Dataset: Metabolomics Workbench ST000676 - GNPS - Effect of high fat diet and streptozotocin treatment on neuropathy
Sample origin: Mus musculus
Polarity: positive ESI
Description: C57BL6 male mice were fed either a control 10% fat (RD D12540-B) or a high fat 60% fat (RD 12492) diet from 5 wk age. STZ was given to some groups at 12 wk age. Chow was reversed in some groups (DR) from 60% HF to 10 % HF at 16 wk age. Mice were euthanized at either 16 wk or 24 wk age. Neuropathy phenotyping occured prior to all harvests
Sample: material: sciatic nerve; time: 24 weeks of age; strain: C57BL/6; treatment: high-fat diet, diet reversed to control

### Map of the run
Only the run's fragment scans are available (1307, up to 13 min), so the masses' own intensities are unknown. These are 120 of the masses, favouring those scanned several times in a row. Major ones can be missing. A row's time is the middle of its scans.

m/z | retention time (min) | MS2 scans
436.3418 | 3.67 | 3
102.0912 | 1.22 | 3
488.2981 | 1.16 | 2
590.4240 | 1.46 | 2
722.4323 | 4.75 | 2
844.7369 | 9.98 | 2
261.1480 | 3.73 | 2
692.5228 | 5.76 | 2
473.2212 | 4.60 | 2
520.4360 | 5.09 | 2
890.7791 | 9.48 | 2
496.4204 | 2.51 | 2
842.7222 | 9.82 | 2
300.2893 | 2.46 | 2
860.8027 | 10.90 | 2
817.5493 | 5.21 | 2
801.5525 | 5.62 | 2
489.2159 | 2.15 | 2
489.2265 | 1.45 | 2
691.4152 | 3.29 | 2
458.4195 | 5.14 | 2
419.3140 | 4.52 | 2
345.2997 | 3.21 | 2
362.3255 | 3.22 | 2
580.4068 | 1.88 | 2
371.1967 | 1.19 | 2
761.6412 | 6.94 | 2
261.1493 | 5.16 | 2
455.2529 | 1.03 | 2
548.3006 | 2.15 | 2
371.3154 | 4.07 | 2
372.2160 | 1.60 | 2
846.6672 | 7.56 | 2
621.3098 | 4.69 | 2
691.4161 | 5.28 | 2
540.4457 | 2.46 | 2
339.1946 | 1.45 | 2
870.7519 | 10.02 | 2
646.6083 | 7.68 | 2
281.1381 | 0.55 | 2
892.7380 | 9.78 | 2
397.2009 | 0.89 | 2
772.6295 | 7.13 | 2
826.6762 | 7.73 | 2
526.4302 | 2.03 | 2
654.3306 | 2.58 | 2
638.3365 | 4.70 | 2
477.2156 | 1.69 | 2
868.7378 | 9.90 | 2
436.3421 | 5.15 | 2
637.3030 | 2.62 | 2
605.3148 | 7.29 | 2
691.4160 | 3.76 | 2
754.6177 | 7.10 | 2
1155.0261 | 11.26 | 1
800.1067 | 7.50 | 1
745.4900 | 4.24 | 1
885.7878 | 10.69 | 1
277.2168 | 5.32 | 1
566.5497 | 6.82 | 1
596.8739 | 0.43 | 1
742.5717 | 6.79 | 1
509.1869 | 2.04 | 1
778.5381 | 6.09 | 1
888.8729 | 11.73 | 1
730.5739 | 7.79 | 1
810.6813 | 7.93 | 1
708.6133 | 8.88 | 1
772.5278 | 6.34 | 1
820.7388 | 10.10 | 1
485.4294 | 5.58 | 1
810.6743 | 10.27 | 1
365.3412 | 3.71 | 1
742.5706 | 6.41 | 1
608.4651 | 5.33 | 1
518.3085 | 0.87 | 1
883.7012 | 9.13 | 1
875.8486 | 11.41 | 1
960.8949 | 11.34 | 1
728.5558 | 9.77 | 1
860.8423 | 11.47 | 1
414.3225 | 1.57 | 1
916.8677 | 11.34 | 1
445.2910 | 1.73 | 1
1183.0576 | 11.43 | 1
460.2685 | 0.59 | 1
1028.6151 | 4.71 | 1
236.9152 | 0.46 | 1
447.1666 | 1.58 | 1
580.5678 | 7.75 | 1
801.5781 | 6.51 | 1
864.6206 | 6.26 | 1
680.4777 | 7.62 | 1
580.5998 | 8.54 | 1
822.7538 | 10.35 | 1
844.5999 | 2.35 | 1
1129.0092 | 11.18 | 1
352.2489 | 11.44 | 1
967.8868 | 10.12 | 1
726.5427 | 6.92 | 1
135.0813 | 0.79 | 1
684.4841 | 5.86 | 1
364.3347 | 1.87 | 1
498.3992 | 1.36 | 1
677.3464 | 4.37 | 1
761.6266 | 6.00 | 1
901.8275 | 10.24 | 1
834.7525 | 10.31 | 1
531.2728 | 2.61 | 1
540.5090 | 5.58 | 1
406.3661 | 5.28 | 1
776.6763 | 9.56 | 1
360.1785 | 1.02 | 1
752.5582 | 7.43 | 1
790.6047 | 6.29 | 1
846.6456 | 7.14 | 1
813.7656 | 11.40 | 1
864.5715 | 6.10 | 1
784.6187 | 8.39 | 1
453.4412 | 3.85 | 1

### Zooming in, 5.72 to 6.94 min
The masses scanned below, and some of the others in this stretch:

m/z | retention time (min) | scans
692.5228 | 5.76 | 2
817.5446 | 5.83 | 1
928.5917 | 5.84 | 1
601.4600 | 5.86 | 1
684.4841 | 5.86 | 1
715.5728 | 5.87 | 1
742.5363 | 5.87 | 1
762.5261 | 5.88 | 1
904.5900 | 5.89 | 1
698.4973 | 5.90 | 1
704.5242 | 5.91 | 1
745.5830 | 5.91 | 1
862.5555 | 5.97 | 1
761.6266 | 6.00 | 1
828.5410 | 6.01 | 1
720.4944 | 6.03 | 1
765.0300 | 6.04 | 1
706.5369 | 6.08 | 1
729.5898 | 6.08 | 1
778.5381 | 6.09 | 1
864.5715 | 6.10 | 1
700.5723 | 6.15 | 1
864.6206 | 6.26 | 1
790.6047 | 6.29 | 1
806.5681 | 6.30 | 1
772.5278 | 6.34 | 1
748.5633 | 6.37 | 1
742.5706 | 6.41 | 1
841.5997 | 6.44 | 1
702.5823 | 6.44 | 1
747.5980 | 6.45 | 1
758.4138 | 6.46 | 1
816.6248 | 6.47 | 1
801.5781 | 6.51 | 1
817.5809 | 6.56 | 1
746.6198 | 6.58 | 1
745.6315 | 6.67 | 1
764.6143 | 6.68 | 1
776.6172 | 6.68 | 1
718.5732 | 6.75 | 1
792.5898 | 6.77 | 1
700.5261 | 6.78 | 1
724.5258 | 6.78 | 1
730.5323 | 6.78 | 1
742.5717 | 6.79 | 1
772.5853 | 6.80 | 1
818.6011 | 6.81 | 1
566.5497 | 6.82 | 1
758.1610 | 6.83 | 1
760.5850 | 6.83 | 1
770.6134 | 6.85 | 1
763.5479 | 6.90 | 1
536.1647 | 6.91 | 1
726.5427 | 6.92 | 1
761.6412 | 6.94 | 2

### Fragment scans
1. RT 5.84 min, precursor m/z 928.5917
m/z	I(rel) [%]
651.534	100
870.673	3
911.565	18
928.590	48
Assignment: Lipid: PI 40:6 (C49H83O13P, [M+NH4]+).
Annotated peaks: 911.565 = C49H84O13P+ | 928.590 = C49H87NO13P+ (precursor)

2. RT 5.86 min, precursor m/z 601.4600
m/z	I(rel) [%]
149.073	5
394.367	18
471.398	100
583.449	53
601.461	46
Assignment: C33H65N2O5S+; most likely C33H64N2O5S as [M+H]+. No structure assigned. Estimated probability 0.99. Class: Fatty Acyls.
Structure candidates for C33H64N2O5S [M+H]+, most likely first: CCCCCCCCCCCCCCCCCCCCCC(=O)SCCNC(=O)CCNC(=O)C(O)C(C)(C)CO (in silico): 0.19 | other: 0.81
Annotated peaks: 149.073 = C5H13N2OS+ | 394.367 = C25H48NO2+ | 471.398 = C27H55N2O2S+ | 583.449 = C33H63N2O4S+ | 601.461 = C33H65N2O5S+ (precursor)

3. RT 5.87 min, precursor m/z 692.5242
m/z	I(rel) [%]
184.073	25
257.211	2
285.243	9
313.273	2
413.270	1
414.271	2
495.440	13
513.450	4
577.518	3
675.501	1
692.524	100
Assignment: PC 29:0, C37H74NO8P, [M+H]+; phosphatidylcholine by its class-specific fragments.
Annotated peaks: 184.073 = C5H15NO4P+ | 257.211 = C15H29O3+ | 285.243 = C17H33O3+ | 313.273 = C19H37O3+ | 495.440 = C31H59O4+ | 513.450 = C31H61O5+ | 692.524 = C37H75NO8P+ (precursor)

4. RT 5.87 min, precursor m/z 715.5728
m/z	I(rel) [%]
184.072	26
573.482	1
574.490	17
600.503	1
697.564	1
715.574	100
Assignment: Fragments are those of a sphingomyelin. Mass fits SM 35:2;O2, C40H79N2O6P, as [M+H]+.
Annotated peaks: 184.072 = C5H15NO4P+ | 715.574 = C40H80N2O6P+ (precursor)

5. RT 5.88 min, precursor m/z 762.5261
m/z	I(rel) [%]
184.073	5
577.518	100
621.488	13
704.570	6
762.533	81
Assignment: phosphatidylserine; PS 34:1; C40H76NO10P; [M+H]+.
Annotated peaks: 577.518 = C37H69O4+ | 762.533 = C40H77NO10P+ (precursor)

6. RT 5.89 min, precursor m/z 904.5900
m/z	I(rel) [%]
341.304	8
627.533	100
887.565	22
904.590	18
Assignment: C47H87NO13P+; most likely C47H83O13P as [M+NH4]+. No structure assigned. Estimated probability 0.99. Class: Glycerophospholipids.
Annotated peaks: 341.304 = C21H41O3+ | 627.533 = C41H71O4+ | 887.565 = C47H84O13P+ | 904.590 = C47H87NO13P+ (precursor)

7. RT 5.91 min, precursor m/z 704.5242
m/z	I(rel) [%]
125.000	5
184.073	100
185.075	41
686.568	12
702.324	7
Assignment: Level 3: PC 30:1 | C38H74NO8P | [M+H]+.
Annotated peaks: 125.000 = C2H6O4P+ | 184.073 = C5H15NO4P+

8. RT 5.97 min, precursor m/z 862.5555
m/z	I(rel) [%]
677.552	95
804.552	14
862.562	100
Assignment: phosphatidylserine; PS 42:7; C48H80NO10P; [M+H]+.
Annotated peaks: 804.552 = C46H79NO8P+ | 862.562 = C48H81NO10P+ (precursor)

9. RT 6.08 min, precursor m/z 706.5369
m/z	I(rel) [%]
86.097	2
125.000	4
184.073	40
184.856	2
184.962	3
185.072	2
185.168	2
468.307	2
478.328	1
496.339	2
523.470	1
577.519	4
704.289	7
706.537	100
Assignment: [M+H]+ of PC 30:0, C38H76NO8P (rule-based lipid annotation).
Annotated peaks: 125.000 = C2H6O4P+ | 184.073 = C5H15NO4P+ | 468.307 = C22H47NO7P+ | 496.339 = C24H51NO7P+ | 577.519 = C37H69O4+ | 706.537 = C38H77NO8P+ (precursor)

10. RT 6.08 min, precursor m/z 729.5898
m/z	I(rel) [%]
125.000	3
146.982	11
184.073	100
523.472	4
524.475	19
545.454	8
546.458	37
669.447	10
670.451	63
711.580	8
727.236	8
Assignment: Lipid SM 36:2;O2 (C41H81N2O6P, [M+H]+); chains and positions are not fixed.

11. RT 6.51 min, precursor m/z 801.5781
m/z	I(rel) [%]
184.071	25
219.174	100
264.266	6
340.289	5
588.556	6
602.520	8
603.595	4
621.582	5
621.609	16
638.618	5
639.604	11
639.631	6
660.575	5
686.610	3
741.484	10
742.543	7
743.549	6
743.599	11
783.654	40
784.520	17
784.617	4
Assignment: Ion formula probably C48H82O7P+. Another ion of the same compound would help confirm this. Estimated probability 0.55.
Annotated peaks: 219.174 = C15H23O+ | 621.582 = C40H77O4+ | 639.604 = C44H79O2+

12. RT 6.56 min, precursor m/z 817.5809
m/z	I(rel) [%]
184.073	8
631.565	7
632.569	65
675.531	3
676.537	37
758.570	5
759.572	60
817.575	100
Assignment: Tentatively the lipid PS 38:2 (C44H82NO10P, [M+H]+). What was isolated is the M+1 isotope of that ion. Estimated probability 0.58.

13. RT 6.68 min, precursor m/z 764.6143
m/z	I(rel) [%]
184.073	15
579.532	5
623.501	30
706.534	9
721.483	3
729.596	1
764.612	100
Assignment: Tentatively the lipid PC O-34:0;O (C42H86NO8P, [M+H]+). Estimated probability 0.62.
Annotated peaks: 184.073 = C5H15NO4P+ | 579.532 = C37H71O4+ | 623.501 = C34H72O7P+ | 706.534 = C38H77NO8P+ | 764.612 = C42H87NO8P+ (precursor)

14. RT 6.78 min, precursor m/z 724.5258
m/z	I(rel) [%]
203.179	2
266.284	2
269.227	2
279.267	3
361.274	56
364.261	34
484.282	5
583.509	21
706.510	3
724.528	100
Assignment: Tentatively the lipid PE O-36:5 (C41H74NO7P, [M+H]+). Estimated probability 0.59.
Annotated peaks: 203.179 = C15H23+ | 266.284 = C18H36N+ | 279.267 = C19H35O+ | 361.274 = C23H37O3+ | 484.282 = C25H43NO6P+ | 583.509 = C39H67O3+ | 724.528 = C41H75NO7P+ (precursor)

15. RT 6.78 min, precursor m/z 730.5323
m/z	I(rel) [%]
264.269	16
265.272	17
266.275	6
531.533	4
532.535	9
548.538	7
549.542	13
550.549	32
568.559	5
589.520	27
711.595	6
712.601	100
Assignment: Composition C40H77NO8P+; not identified further.

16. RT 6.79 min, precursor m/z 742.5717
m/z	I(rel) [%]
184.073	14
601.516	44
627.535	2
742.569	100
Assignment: C42H81NO7P+; most likely C42H80NO7P as [M+H]+. No structure assigned. Estimated probability 0.80. Class: Glycerophospholipids. This scan alone may not settle the call.
Annotated peaks: 184.073 = C5H15NO4P+ | 601.516 = C39H69O4+ | 627.535 = C41H71O4+ | 742.569 = C42H81NO7P+ (precursor)

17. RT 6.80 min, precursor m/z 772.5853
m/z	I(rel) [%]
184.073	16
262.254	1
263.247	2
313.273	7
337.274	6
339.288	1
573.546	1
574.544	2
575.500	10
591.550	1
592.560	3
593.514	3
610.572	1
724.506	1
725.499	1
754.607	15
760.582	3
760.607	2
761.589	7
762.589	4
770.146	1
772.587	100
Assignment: Ion formula probably C43H83NO8P+. This scan alone may not settle the call. Estimated probability 0.66.
Annotated peaks: 184.073 = C5H15NO4P+ | 262.254 = C18H32N+ | 313.273 = C19H37O3+ | 337.274 = C21H37O3+ | 339.288 = C21H39O3+ | 573.546 = C35H73O5+ | 575.500 = C37H67O4+ | 593.514 = C37H69O5+ | 772.587 = C43H83NO8P+ (precursor)

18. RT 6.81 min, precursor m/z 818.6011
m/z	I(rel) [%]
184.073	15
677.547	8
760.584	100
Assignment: Ion formula probably C48H85NO7P+. This scan alone may not settle the call. Much of the strong signal is not assigned to this ion.

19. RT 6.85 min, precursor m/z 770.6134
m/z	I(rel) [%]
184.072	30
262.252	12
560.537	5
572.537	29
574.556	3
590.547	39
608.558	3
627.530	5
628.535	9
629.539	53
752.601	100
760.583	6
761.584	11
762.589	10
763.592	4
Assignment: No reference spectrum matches. No confident formula. Mass differences fit H2O to 752.601, C6H12O6 to 590.547.

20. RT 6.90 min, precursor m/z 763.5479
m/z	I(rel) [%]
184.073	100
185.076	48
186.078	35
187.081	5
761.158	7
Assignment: Ion formula probably C44H77NO7P+. What was isolated is the M+1 isotope of that ion. Estimated probability 0.60.

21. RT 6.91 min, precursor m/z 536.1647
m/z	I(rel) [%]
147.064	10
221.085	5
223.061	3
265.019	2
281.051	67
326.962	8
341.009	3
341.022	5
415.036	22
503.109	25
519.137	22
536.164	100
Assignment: Likely siloxane background ion. Estimated probability 0.95.

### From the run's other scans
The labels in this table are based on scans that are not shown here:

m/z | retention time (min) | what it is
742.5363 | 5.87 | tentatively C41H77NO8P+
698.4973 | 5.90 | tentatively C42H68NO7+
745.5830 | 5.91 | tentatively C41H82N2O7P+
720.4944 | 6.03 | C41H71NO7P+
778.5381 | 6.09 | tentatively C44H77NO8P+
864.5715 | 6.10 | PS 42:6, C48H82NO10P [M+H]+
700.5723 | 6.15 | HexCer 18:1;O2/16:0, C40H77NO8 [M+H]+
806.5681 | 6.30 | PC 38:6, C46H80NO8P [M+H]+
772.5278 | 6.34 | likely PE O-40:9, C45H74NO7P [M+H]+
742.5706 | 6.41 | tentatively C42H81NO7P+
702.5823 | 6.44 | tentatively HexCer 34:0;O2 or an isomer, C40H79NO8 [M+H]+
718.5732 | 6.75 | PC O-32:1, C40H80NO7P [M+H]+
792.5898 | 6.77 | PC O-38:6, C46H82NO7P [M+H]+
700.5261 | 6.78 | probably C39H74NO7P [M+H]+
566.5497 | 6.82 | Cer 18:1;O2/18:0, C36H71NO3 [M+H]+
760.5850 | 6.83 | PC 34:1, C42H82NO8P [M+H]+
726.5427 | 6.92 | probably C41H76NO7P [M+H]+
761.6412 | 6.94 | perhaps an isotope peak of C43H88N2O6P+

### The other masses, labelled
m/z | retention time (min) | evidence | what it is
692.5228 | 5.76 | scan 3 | PC 29:0, C37H74NO8P [M+H]+
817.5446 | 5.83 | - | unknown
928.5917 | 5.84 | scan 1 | PI 40:6, C49H83O13P [M+NH4]+
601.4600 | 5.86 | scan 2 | probably C33H64N2O5S [M+H]+
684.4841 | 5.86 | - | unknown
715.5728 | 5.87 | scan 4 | SM 35:2;O2, C40H79N2O6P [M+H]+
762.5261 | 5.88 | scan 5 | PS 34:1, C40H76NO10P [M+H]+
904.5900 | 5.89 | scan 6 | probably C47H83O13P [M+NH4]+
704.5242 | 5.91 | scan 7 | PC 30:1, C38H74NO8P [M+H]+
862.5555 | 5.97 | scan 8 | PS 42:7, C48H80NO10P [M+H]+
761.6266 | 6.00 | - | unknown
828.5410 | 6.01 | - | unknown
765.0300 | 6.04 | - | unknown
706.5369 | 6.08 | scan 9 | PC 30:0, C38H76NO8P [M+H]+
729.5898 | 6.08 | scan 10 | likely SM 36:2;O2, C41H81N2O6P [M+H]+
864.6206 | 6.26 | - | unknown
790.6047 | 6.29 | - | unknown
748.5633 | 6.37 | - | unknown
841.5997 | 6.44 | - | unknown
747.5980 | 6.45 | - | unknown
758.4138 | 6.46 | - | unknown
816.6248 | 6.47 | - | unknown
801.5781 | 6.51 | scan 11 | tentatively C48H82O7P+
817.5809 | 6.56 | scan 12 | perhaps an isotope peak of C44H83NO10P+
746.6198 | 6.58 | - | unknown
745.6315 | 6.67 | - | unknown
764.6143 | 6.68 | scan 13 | tentatively PC O-34:0;O, C42H86NO8P [M+H]+
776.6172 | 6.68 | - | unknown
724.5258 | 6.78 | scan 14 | tentatively PE O-36:5, C41H74NO7P [M+H]+
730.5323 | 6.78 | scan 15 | probably C40H77NO8P+
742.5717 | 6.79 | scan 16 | probably C42H80NO7P [M+H]+
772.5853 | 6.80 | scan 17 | tentatively C43H83NO8P+
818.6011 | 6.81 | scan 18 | tentatively C48H85NO7P+ (the spectrum may be mixed)
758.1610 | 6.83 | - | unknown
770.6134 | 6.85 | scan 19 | unknown
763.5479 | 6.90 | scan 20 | perhaps an isotope peak of C44H77NO7P+
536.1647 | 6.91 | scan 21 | probably a siloxane background ion